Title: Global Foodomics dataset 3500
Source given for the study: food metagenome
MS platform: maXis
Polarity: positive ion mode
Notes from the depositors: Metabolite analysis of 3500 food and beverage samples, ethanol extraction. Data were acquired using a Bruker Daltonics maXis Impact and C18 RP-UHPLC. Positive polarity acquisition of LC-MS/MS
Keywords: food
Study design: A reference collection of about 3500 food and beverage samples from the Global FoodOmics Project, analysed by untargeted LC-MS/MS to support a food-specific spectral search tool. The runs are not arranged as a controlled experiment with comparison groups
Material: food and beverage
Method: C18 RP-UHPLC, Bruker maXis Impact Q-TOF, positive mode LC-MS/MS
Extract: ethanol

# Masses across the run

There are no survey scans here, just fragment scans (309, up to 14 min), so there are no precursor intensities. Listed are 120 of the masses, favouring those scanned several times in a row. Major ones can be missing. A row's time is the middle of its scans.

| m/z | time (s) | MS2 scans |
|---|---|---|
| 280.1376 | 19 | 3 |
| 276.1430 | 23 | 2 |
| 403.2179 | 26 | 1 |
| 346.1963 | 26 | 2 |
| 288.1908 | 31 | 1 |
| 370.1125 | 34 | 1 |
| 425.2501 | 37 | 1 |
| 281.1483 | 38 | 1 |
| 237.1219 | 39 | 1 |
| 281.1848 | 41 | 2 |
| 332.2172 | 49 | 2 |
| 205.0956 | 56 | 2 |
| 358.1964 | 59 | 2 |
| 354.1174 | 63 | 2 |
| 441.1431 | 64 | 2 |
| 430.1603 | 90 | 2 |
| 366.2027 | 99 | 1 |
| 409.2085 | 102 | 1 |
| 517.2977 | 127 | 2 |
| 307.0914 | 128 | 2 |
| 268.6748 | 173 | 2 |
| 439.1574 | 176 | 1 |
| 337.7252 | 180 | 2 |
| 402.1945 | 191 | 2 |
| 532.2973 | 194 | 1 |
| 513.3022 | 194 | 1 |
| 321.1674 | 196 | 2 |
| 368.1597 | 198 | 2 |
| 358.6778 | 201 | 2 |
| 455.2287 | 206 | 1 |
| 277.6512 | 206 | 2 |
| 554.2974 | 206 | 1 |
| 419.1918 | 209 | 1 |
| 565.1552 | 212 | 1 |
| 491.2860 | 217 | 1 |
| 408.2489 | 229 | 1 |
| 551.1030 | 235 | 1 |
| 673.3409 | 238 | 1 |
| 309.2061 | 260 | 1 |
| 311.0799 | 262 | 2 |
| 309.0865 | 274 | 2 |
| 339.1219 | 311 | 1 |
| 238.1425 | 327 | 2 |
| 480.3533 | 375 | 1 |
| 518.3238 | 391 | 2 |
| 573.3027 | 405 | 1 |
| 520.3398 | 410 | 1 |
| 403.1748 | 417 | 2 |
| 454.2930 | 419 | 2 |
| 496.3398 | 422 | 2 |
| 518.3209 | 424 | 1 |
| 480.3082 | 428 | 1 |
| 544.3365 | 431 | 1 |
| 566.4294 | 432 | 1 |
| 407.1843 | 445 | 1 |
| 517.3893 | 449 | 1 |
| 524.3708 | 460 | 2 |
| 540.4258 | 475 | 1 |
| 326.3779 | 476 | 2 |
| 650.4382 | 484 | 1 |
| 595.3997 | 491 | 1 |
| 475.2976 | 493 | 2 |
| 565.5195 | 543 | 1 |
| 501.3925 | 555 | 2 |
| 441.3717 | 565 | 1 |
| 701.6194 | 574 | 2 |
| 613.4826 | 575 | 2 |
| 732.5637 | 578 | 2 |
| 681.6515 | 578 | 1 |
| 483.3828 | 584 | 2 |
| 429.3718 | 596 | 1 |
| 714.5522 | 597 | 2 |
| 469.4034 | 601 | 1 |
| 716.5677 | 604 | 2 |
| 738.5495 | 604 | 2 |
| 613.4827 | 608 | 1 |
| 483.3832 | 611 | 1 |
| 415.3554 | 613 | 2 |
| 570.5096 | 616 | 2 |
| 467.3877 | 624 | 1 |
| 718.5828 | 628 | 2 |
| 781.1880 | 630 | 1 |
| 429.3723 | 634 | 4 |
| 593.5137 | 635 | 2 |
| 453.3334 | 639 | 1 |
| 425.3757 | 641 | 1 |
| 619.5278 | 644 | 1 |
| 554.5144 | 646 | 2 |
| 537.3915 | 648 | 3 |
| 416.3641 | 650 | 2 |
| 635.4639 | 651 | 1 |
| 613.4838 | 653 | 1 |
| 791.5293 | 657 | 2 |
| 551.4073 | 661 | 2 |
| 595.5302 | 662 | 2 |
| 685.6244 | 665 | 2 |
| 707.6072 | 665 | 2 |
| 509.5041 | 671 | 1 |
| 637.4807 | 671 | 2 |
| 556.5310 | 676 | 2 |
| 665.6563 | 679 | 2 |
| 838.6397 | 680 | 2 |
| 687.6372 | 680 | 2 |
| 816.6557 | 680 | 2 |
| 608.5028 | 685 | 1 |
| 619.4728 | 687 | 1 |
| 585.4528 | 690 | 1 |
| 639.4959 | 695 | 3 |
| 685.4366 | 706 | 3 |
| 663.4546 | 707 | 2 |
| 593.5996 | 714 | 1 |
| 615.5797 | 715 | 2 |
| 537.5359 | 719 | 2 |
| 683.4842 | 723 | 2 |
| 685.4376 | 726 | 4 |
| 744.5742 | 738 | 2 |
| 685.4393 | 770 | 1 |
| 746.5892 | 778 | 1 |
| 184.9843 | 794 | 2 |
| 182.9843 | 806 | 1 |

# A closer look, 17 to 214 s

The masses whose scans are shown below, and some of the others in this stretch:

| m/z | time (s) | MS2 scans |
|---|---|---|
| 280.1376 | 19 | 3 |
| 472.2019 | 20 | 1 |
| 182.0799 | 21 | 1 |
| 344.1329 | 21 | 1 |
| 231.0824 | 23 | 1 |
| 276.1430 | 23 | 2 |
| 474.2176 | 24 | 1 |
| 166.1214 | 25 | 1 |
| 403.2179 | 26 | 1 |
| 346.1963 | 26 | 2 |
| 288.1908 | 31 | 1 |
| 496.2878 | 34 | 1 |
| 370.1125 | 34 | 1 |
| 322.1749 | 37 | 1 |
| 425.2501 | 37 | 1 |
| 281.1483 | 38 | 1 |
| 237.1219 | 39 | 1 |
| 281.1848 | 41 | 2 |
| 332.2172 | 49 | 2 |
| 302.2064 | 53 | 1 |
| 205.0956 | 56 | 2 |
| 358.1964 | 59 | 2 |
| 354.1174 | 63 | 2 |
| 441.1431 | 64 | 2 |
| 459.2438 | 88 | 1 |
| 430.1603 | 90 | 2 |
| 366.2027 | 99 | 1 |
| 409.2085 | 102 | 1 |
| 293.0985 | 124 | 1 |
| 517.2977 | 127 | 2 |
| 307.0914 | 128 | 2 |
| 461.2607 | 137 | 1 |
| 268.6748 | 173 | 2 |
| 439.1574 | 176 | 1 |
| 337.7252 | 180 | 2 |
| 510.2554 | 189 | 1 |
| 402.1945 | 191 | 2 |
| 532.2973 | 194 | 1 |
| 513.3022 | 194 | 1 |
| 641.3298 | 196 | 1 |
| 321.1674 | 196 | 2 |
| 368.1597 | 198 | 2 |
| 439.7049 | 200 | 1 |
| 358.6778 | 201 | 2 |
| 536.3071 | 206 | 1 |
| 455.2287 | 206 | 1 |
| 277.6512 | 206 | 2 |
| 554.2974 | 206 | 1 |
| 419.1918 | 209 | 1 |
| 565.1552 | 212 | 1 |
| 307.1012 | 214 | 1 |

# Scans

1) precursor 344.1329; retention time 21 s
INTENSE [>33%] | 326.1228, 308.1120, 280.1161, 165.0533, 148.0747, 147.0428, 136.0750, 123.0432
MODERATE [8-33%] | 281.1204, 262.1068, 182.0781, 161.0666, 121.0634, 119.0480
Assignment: Likely N-Fructosyl tyrosine, O=C(O)C(Cc1ccc(O)cc1)NCC1(O)OC(CO)C(O)C1O or a close isomer (C15H21NO8, [M+H]+). Confidence 0.81. Class: Carboxylic acids and derivatives.
Structure candidates for C15H21NO8 [M+H]+, most likely first:
0.16 N-(1-deoxy-fructopyranos-1-yl)-tyrosine betaine, O=C(O)C(Cc1ccc(O)cc1)NCC1(O)OCC(O)C(O)C1O
0.16 N-Fructosyl tyrosine, O=C(O)C(Cc1ccc(O)cc1)NCC1(O)OC(CO)C(O)C1O
0.04 O=C(O)C(Cc1ccc(O)cc1)NCC(=O)C(O)C(O)C(O)CO
0.64 not listed
Fragment ions:
m/z 119.0480 C8H7O+
m/z 121.0634 C8H9O+
m/z 123.0432 C7H7O2+
m/z 136.0750 C8H10NO+
m/z 147.0428 C9H7O2+
m/z 148.0747 C9H10NO+
m/z 165.0533 C9H9O3+
m/z 262.1068 C14H16NO4+
m/z 280.1161 C14H18NO5+ (loss of CH2O2 + H2O)
m/z 308.1120 C15H18NO6+ (loss of 2 H2O)
m/z 326.1228 C15H20NO7+ (loss of H2O)

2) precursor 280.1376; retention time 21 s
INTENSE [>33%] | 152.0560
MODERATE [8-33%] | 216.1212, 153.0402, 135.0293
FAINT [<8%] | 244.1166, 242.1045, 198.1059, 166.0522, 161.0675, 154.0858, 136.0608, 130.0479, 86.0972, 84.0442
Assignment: The ion is C11H22NO7+. This scan alone may not settle the call.

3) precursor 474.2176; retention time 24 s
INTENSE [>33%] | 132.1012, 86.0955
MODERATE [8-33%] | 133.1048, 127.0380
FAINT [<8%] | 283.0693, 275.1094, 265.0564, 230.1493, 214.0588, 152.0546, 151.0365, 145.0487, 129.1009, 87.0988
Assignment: Ion C19H32N5O9+, likely [M+H]+ of C19H31N5O9; structure open. This scan alone may not settle the call. Confidence 0.84.
Structure candidates for C19H31N5O9 [M+H]+, most likely first:
0.14 CC(C)C(N)C(=O)NC(CC(=O)O)C(=O)NCC(=O)N1CCCC1C(=O)NC(CO)C(=O)O (in silico)
0.86 not listed
Fragment ions:
m/z 86.0955 C5H12N+
m/z 127.0380 C6H7O3+
m/z 129.1009 C6H13N2O+
m/z 132.1012 C6H14NO2+
m/z 230.1493 C10H20N3O3+

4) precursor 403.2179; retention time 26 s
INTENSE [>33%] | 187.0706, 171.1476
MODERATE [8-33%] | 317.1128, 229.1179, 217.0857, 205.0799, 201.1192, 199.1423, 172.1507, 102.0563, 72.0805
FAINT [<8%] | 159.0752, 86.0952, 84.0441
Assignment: Ion C17H31N4O7+, likely [M+H]+ of C17H30N4O7; structure open. Confidence 0.73.
Fragment ions:
m/z 72.0805 C4H10N+
m/z 84.0441 C4H6NO+
m/z 86.0952 C5H12N+
m/z 159.0752 C6H11N2O3+
m/z 171.1476 C9H19N2O+
m/z 187.0706 C7H11N2O4+
m/z 199.1423 C10H19N2O2+
m/z 205.0799 C7H13N2O5+
m/z 217.0857 C13H13O3+
m/z 229.1179 C10H17N2O4+

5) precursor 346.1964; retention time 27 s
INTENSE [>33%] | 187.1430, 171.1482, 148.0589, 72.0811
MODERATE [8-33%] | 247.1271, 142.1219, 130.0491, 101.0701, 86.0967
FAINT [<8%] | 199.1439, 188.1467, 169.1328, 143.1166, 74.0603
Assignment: Tentative composition C15H28N3O6+. The call may need more than this one scan. Confidence 0.59.
Fragment ions:
m/z 72.0811 C4H10N+
m/z 74.0603 C3H8NO+
m/z 86.0967 C5H12N+
m/z 101.0701 C4H9N2O+
m/z 130.0491 C5H8NO3+
m/z 142.1219 C8H16NO+
m/z 143.1166 C7H15N2O+
m/z 148.0589 C5H10NO4+
m/z 169.1328 C9H17N2O+
m/z 171.1482 C9H19N2O+
m/z 187.1430 C9H19N2O2+
m/z 199.1439 C10H19N2O2+
m/z 247.1271 C10H19N2O5+ (loss of C5H9NO)

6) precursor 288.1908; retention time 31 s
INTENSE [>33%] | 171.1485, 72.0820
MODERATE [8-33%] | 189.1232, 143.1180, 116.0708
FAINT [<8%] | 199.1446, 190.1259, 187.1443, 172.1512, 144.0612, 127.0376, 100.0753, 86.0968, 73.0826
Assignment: Ion C13H26N3O4+, likely [M+H]+ of C13H25N3O4; structure open. Confidence 0.94.
Structure candidates for C13H25N3O4 [M+H]+, most likely first:
0.27 Val-Val-Ala, CC(NC(=O)C(NC(=O)C(N)C(C)C)C(C)C)C(=O)O
0.07 Val-Ala-Val, CC(NC(=O)C(N)C(C)C)C(=O)NC(C(=O)O)C(C)C
0.66 not listed
Fragment ions:
m/z 86.0968 C5H12N+
m/z 100.0753 C5H10NO+
m/z 116.0708 C5H10NO2+
m/z 127.0376 C6H7O3+
m/z 143.1180 C7H15N2O+
m/z 171.1485 C9H19N2O+
m/z 187.1443 C9H19N2O2+
m/z 189.1232 C8H17N2O3+ (loss of C5H9NO)

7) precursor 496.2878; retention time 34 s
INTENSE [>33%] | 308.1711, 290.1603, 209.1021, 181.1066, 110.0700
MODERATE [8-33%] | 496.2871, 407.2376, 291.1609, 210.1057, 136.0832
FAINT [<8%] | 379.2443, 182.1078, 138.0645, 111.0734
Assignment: Ion C22H38N7O6+, likely [M+H]+ of C22H37N7O6; structure open. Confidence 0.78. Class: Polypeptides.
Structure candidates for C22H37N7O6 [M+H]+, most likely first:
0.15 CC(NC(=O)C(NC(=O)C(NC(=O)C(C)NC(=O)C(N)Cc1cnc[nH]1)C(C)C)C(C)C)C(=O)O (in silico)
0.85 not listed
Fragment ions:
m/z 110.0700 C5H8N3+
m/z 138.0645 C6H8N3O+
m/z 290.1603 C14H20N5O2+
m/z 379.2443 C18H31N6O3+
m/z 407.2376 C19H31N6O4+ (loss of C3H7NO2)
m/z 496.2871 C22H38N7O6+ (precursor)

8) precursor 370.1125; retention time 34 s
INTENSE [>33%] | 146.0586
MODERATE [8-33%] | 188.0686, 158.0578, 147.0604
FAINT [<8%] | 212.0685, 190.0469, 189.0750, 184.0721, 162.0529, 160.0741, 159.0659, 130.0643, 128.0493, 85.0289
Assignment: Ion C16H20NO9+, likely [M+H]+ of C16H19NO9; structure open. Confidence 0.88.
Structure candidates for C16H19NO9 [M+H]+, most likely first:
0.09 O=C(O)CC1(O)C(=O)N(C2OC(CO)C(O)C(O)C2O)c2ccccc21
0.05 O=C(O)CC1(OC2OC(CO)C(O)C(O)C2O)C(=O)Nc2ccccc21
0.86 not listed
Fragment ions:
m/z 146.0586 C9H8NO+
m/z 158.0578 C10H8NO+
m/z 160.0741 C10H10NO+
m/z 188.0686 C11H10NO2+
m/z 212.0685 C13H10NO2+

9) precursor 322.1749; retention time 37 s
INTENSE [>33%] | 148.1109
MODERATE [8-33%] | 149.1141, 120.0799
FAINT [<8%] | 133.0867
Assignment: Small ions: 148.1109 C10H14N+, 120.0799 C8H10N+. Often a marker: 120.0799 (phenylalanine immonium); isomers are possible. Formula candidates: C16H24N3O4+ 0.23. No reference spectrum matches.

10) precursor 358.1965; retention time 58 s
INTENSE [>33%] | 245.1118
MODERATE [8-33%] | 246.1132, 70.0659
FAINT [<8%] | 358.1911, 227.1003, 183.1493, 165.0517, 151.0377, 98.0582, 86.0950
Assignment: [M+H]+ of C16H27N3O6; a weak lead is Ile-Pro-Glu, CCC(C)C(N)C(=O)N1CCCC1C(=O)NC(CCC(=O)O)C(=O)O or something close to it. Confidence 0.52.
Structure candidates for C16H27N3O6 [M+H]+, most likely first:
0.13 Ile-Pro-Glu, CCC(C)C(N)C(=O)N1CCCC1C(=O)NC(CCC(=O)O)C(=O)O
0.10 Leu-Pro-Glu, CC(C)CC(N)C(=O)N1CCCC1C(=O)NC(CCC(=O)O)C(=O)O
0.77 not listed
Fragment ions:
m/z 70.0659 C4H8N+
m/z 86.0950 C5H12N+
m/z 151.0377 C8H7O3+
m/z 183.1493 C10H19N2O+
m/z 227.1003 C10H15N2O4+
m/z 245.1118 C10H17N2O5+
m/z 358.1911 C16H28N3O6+ (precursor)

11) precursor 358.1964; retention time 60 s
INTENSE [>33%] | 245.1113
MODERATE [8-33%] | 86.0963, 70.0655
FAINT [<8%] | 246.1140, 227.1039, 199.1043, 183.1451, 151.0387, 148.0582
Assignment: [M+H]+ of C16H27N3O6; a weak lead is Ile-Pro-Glu, CCC(C)C(N)C(=O)N1CCCC1C(=O)NC(CCC(=O)O)C(=O)O or something close to it. Confidence 0.52.
Structure candidates for C16H27N3O6 [M+H]+, most likely first:
0.13 Ile-Pro-Glu, CCC(C)C(N)C(=O)N1CCCC1C(=O)NC(CCC(=O)O)C(=O)O
0.10 Leu-Pro-Glu, CC(C)CC(N)C(=O)N1CCCC1C(=O)NC(CCC(=O)O)C(=O)O
0.77 not listed
Fragment ions:
m/z 70.0655 C4H8N+
m/z 86.0963 C5H12N+
m/z 151.0387 C8H7O3+
m/z 245.1113 C10H17N2O5+

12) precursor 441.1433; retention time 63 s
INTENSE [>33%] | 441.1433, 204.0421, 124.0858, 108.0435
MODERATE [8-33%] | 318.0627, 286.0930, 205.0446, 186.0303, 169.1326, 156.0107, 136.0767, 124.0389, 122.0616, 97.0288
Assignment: [M+H]+ of C18H24N4O7S, probably Cc1cc(C)nc(NS(=O)(=O)c2ccc(NC3OC(CO)C(O)C(O)C3O)cc2)n1. Confidence 0.74. Class: Benzene and substituted derivatives.
Structure candidates for C18H24N4O7S [M+H]+, most likely first:
0.74 Cc1cc(C)nc(NS(=O)(=O)c2ccc(NC3OC(CO)C(O)C(O)C3O)cc2)n1
0.26 not listed
Fragment ions:
m/z 97.0288 C5H5O2+
m/z 108.0435 C6H6NO+
m/z 124.0389 C6H6NO2+
m/z 124.0858 C6H10N3+
m/z 156.0107 C6H6NO2S+
m/z 169.1326 C9H17N2O+
m/z 286.0930 C9H20NO7S+
m/z 318.0627 C12H16NO7S+
m/z 441.1433 C18H25N4O7S+ (precursor)

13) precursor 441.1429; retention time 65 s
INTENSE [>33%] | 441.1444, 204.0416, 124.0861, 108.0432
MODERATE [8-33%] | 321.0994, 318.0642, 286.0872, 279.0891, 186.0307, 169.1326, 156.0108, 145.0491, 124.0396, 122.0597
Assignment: [M+H]+ of C18H24N4O7S, probably Cc1cc(C)nc(NS(=O)(=O)c2ccc(NC3OC(CO)C(O)C(O)C3O)cc2)n1. Confidence 0.74. Class: Benzene and substituted derivatives.
Structure candidates for C18H24N4O7S [M+H]+, most likely first:
0.74 Cc1cc(C)nc(NS(=O)(=O)c2ccc(NC3OC(CO)C(O)C(O)C3O)cc2)n1
0.26 not listed
Fragment ions:
m/z 108.0432 C6H6NO+
m/z 122.0597 C7H8NO+
m/z 124.0396 C6H6NO2+
m/z 124.0861 C6H10N3+
m/z 156.0108 C6H6NO2S+
m/z 169.1326 C9H17N2O+
m/z 186.0307 C6H8N3O2S+
m/z 279.0891 C12H15N4O2S+
m/z 286.0872 C16H16NO2S+
m/z 441.1444 C18H25N4O7S+ (precursor)

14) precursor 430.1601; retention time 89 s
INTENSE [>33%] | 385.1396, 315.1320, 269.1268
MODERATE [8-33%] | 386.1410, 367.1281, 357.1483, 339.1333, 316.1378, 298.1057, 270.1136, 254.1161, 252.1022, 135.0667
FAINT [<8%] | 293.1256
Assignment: Ion C21H24N3O7+, likely [M+H]+ of C21H23N3O7; structure open. Confidence 0.86. Class: Carboxylic acids and derivatives.
Structure candidates for C21H23N3O7 [M+H]+, most likely first:
0.48 NC1Cc2ccc(O)c(c2)Oc2ccc(cc2)CC(C(=O)O)NC(=O)C(CO)NC1=O
0.09 NC1Cc2cc(ccc2O)-c2ccc(O)c(c2)CC(C(=O)O)NC(=O)C(CO)NC1=O
0.43 not listed
Fragment ions:
m/z 135.0667 C8H9NO+•
m/z 252.1022 C16H14NO2+
m/z 254.1161 C16H16NO2+
m/z 269.1268 C16H17N2O2+
m/z 270.1136 C19H14N2+•
m/z 293.1256 C18H17N2O2+
m/z 298.1057 C17H16NO4+
m/z 315.1320 C17H19N2O4+
m/z 339.1333 C19H19N2O4+ (loss of C2H5NO3)
m/z 367.1281 C20H19N2O5+ (loss of CH5NO2)
m/z 385.1396 C20H21N2O6+ (loss of CH3NO)

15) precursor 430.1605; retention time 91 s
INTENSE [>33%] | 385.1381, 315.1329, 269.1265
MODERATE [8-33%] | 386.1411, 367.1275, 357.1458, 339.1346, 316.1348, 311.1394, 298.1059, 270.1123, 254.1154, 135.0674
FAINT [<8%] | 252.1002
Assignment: Ion C21H24N3O7+, likely [M+H]+ of C21H23N3O7; structure open. Confidence 0.86. Class: Carboxylic acids and derivatives.
Structure candidates for C21H23N3O7 [M+H]+, most likely first:
0.48 NC1Cc2ccc(O)c(c2)Oc2ccc(cc2)CC(C(=O)O)NC(=O)C(CO)NC1=O
0.09 NC1Cc2cc(ccc2O)-c2ccc(O)c(c2)CC(C(=O)O)NC(=O)C(CO)NC1=O
0.43 not listed
Fragment ions:
m/z 135.0674 C8H9NO+•
m/z 252.1002 C16H14NO2+
m/z 254.1154 C16H16NO2+
m/z 269.1265 C16H17N2O2+
m/z 270.1123 C16H16NO3+
m/z 298.1059 C17H16NO4+
m/z 311.1394 C18H19N2O3+
m/z 315.1329 C17H19N2O4+
m/z 367.1275 C20H19N2O5+ (loss of CH5NO2)
m/z 385.1381 C20H21N2O6+ (loss of CH3NO)

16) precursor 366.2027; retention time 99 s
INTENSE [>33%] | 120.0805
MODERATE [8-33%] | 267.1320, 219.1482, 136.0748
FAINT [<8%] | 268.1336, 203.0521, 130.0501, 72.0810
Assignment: [M+H]+ of C18H27N3O5; a weak lead is Thr-Phe-Val, CC(C)C(NC(=O)C(Cc1ccccc1)NC(=O)C(N)C(C)O)C(=O)O or something close to it. Confidence 0.52.
Fragment ions:
m/z 72.0810 C4H10N+
m/z 120.0805 C8H10N+
m/z 136.0748 C8H10NO+
m/z 219.1482 C13H19N2O+
m/z 267.1320 C13H19N2O4+ (loss of C5H9NO)

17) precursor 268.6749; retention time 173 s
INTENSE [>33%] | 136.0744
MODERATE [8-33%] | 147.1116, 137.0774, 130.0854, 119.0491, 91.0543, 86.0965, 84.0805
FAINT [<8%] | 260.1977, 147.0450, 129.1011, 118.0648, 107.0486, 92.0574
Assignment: No formula scored well. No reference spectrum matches.

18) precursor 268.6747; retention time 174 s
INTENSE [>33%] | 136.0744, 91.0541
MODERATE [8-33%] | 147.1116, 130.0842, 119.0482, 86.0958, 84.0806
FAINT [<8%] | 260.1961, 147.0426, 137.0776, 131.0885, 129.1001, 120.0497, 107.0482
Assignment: No formula scored well. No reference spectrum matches.

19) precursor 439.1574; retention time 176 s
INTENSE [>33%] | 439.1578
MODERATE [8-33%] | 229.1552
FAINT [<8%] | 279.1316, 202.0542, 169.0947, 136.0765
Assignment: Ion C19H28NaO10+, likely [M+Na]+ of C19H28O10; structure open. This scan alone may not settle the call. Confidence 0.88.
Structure candidates for C19H28O10 [M+Na]+, most likely first:
0.33 COc1cc(C=CCO)ccc1OC(CO)COC1OC(CO)C(O)C(O)C1O
0.67 not listed
Fragment ions:
m/z 229.1552 C14H22NaO+
m/z 439.1578 C19H28NaO10+ (precursor)

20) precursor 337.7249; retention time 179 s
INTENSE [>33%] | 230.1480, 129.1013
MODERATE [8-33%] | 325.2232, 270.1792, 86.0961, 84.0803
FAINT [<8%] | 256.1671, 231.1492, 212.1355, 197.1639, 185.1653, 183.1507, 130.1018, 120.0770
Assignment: Small ions: 86.0961 C5H12N+, 84.0803 C5H10N+. Often a marker: 86.0961 (leucine or isoleucine immonium), 84.0803 (lysine or pipecolate immonium); isomers are possible. No formula scored well. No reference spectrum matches.

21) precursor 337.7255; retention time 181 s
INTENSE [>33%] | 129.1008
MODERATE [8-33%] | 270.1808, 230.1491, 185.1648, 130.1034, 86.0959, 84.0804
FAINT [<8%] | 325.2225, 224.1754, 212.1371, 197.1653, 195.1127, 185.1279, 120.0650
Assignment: Small ions: 120.0650 C4H10NO3+, 86.0959 C5H12N+, 84.0804 C5H10N+. Often a marker: 86.0959 (leucine or isoleucine immonium); isomers are possible. No formula scored well. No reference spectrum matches.

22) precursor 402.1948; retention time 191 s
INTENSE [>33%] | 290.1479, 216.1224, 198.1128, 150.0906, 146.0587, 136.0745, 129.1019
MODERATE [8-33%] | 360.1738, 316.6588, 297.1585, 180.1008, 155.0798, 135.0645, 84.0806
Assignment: Small ions: 84.0806 C5H10N+. Often a marker: 84.0806 (lysine or pipecolate immonium); isomers are possible. No formula scored well. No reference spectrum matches.

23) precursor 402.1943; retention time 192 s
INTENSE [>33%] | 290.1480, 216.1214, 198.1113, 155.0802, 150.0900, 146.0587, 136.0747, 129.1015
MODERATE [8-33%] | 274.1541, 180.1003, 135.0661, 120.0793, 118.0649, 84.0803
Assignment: Small ions: 118.0649 C8H8N+, 84.0803 C5H10N+. Often a marker: 84.0803 (lysine or pipecolate immonium); isomers are possible. No formula scored well. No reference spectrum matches.

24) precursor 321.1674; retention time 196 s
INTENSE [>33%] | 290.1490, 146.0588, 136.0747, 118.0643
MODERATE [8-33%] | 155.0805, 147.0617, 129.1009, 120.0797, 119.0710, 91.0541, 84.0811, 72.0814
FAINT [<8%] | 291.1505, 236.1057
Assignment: Small ions: 120.0797 C8H10N+, 118.0643 C8H8N+, 91.0541 C7H7+, 84.0811 C5H10N+, 72.0814 C4H10N+. Often a marker: 120.0797 (phenylalanine immonium), 84.0811 (lysine or pipecolate immonium); isomers are possible. No formula scored well. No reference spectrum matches.

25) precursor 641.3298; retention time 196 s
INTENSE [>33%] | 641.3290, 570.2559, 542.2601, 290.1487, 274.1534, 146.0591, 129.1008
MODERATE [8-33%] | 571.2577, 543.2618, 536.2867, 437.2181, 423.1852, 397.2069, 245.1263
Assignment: Ion C32H45N6O8+, likely [M+H]+ of C32H44N6O8; structure open. Confidence 0.90.
Fragment ions:
m/z 129.1008 C6H13N2O+
m/z 146.0591 C9H8NO+
m/z 245.1263 C14H17N2O2+
m/z 274.1534 C15H20N3O2+
m/z 290.1487 C15H20N3O3+
m/z 423.1852 C19H27N4O7+
m/z 536.2867 C29H38N5O5+
m/z 641.3290 C32H45N6O8+ (precursor)

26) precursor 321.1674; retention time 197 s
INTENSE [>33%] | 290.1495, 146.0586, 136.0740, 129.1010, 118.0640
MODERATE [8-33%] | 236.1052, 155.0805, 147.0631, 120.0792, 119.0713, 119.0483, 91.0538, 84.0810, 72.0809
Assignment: Small ions: 118.0640 C8H8N+, 91.0538 C7H7+, 84.0810 C5H10N+, 72.0809 C4H10N+. Often a marker: 84.0810 (lysine or pipecolate immonium); isomers are possible. No formula scored well. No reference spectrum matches.

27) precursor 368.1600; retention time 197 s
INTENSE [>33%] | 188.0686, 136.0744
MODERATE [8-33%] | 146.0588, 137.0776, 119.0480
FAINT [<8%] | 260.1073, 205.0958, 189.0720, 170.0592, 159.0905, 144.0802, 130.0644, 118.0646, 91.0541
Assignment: Likely YW dipeptide, NC(Cc1ccc(O)cc1)C(=O)NC(Cc1c[nH]c2ccccc12)C(=O)O or a close isomer (C20H21N3O4, [M+H]+). Confidence 0.74. Class: Carboxylic acids and derivatives.
Fragment ions:
m/z 91.0541 C7H7+
m/z 119.0480 C8H7O+
m/z 136.0744 C8H10NO+
m/z 144.0802 C10H10N+
m/z 146.0588 C9H8NO+
m/z 159.0905 C10H11N2+
m/z 188.0686 C11H10NO2+
m/z 205.0958 C11H13N2O2+

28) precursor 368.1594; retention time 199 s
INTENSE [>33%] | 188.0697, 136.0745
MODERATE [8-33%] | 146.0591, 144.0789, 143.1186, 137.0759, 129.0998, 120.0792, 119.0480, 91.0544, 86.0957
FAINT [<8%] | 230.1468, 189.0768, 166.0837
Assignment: Likely YW dipeptide, NC(Cc1ccc(O)cc1)C(=O)NC(Cc1c[nH]c2ccccc12)C(=O)O or a close isomer (C20H21N3O4, [M+H]+). Confidence 0.71. Class: Carboxylic acids and derivatives.
Fragment ions:
m/z 86.0957 C5H12N+
m/z 91.0544 C7H7+
m/z 119.0480 C8H7O+
m/z 120.0792 C8H10N+
m/z 136.0745 C8H10NO+
m/z 144.0789 C10H10N+
m/z 146.0591 C9H8NO+
m/z 188.0697 C11H10NO2+

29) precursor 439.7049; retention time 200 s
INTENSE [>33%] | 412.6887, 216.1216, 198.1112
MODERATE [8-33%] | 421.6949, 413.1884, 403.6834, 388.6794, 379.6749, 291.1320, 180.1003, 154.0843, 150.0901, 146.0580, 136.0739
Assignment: Losses from the precursor: 2 H2O to 403.6834. No formula scored well. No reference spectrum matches.

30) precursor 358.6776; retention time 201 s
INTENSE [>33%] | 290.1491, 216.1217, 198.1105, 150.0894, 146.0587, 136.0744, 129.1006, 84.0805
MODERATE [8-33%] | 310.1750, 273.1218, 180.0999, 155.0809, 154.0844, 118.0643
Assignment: Small ions: 118.0643 C8H8N+, 84.0805 C5H10N+. Often a marker: 84.0805 (lysine or pipecolate immonium); isomers are possible. No formula scored well. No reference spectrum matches.

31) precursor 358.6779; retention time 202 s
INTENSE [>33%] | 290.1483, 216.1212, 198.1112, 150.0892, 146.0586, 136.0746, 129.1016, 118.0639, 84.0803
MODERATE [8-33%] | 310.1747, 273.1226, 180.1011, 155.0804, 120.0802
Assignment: Small ions: 120.0802 C8H10N+, 118.0639 C8H8N+, 84.0803 C5H10N+. Often a marker: 120.0802 (phenylalanine immonium), 84.0803 (lysine or pipecolate immonium); isomers are possible. No formula scored well. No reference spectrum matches.

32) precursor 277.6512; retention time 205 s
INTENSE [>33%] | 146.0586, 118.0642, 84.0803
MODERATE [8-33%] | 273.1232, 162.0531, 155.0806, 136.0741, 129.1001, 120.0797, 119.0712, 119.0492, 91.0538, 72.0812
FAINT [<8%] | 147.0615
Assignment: Small ions: 72.0812 C4H10N+. No formula scored well. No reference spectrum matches.

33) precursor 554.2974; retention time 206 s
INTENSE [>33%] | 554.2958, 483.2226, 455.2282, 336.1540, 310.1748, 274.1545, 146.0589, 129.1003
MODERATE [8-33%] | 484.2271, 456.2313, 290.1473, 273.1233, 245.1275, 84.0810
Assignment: Tentative composition C29H40N5O6+. Confidence 0.69.
Fragment ions:
m/z 84.0810 C5H10N+
m/z 146.0589 C9H8NO+
m/z 245.1275 C14H17N2O2+
m/z 273.1233 C15H17N2O3+
m/z 290.1473 C15H20N3O3+
m/z 310.1748 C15H24N3O4+
m/z 336.1540 C16H22N3O5+
m/z 483.2226 C25H31N4O6+ (loss of C4H9N)
m/z 554.2958 C29H40N5O6+ (precursor)

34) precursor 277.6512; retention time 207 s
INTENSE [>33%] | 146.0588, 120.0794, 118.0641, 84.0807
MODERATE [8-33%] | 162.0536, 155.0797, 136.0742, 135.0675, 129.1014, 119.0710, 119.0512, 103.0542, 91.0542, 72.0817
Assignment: No formula scored well. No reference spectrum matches.

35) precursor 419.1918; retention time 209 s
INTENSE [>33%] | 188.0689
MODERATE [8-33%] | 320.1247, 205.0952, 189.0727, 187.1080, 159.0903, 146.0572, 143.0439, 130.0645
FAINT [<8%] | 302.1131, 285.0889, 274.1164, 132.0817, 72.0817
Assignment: Likely CC(C)C(NC(=O)C(N)CC(=O)O)C(=O)NC(Cc1c[nH]c2ccccc12)C(=O)O or a close isomer (C20H26N4O6, [M+H]+). Confidence 0.73. Class: Polypeptides.
Fragment ions:
m/z 130.0645 C9H8N+
m/z 143.0439 C5H7N2O3+
m/z 159.0903 C10H11N2+
m/z 187.1080 C8H15N2O3+
m/z 188.0689 C11H10NO2+
m/z 205.0952 C11H13N2O2+
m/z 274.1164 C14H16N3O3+

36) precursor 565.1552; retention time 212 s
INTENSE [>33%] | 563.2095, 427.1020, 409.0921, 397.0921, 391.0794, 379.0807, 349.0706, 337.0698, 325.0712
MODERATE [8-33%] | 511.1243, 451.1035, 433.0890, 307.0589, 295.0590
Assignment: The ion is C26H29O14+.

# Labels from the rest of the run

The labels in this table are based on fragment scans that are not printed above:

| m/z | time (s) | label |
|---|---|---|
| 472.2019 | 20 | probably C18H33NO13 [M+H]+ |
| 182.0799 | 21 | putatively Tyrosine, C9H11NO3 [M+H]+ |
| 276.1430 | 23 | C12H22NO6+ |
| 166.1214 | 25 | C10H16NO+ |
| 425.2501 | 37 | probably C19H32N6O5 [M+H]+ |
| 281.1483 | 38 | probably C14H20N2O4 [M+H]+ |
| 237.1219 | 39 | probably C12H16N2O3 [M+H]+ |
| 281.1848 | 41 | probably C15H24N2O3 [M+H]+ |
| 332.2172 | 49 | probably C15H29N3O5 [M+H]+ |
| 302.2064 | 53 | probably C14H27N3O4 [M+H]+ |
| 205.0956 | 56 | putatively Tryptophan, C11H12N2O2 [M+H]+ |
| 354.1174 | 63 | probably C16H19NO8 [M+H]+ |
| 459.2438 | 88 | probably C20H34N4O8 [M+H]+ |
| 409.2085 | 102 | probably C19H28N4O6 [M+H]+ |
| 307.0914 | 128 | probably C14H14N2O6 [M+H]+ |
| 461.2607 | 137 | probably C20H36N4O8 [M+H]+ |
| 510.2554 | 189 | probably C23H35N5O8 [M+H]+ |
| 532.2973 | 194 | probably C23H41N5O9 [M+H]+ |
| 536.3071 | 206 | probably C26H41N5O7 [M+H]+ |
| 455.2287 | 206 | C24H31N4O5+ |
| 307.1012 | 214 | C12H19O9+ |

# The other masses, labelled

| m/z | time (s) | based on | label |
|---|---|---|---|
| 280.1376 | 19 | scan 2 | probably C11H22NO7+ |
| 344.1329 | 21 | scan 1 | likely N-Fructosyl tyrosine or an isomer, C15H21NO8 [M+H]+ |
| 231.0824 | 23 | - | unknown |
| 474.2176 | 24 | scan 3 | probably C19H31N5O9 [M+H]+ |
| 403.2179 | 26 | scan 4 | probably C17H30N4O7 [M+H]+ |
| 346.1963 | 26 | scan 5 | tentatively C15H28N3O6+ |
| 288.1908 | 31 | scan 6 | probably C13H25N3O4 [M+H]+ |
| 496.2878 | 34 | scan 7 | probably C22H37N7O6 [M+H]+ |
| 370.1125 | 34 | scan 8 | probably C16H19NO9 [M+H]+ |
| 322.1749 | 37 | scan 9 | unknown |
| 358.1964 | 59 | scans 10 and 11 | tentatively Ile-Pro-Glu or an isomer, C16H27N3O6 [M+H]+ |
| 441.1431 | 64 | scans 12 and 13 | likely Cc1cc(C)nc(NS(=O)(=O)c2ccc(NC3OC(CO)C(O)C(O)C3O)cc2)n1, C18H24N4O7S [M+H]+ |
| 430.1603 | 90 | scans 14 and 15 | probably C21H23N3O7 [M+H]+ |
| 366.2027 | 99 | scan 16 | tentatively Thr-Phe-Val or an isomer, C18H27N3O5 [M+H]+ |
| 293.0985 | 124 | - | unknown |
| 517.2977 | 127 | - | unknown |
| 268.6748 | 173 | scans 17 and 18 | unknown |
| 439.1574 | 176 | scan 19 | probably C19H28O10 [M+Na]+ |
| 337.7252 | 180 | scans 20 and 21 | unknown |
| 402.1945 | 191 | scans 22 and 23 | unknown |
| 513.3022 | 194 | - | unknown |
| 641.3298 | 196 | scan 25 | probably C32H44N6O8 [M+H]+ |
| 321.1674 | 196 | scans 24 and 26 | unknown |
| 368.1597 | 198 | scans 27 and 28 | likely YW dipeptide or an isomer, C20H21N3O4 [M+H]+ |
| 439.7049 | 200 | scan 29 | unknown |
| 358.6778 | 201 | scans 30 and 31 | unknown |
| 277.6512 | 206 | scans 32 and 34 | unknown |
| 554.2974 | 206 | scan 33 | tentatively C29H40N5O6+ |
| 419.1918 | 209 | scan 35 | likely CC(C)C(NC(=O)C(N)CC(=O)O)C(=O)NC(Cc1c[nH]c2ccccc12)C(=O)O or an isomer, C20H26N4O6 [M+H]+ |
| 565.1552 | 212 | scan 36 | probably C26H29O14+ |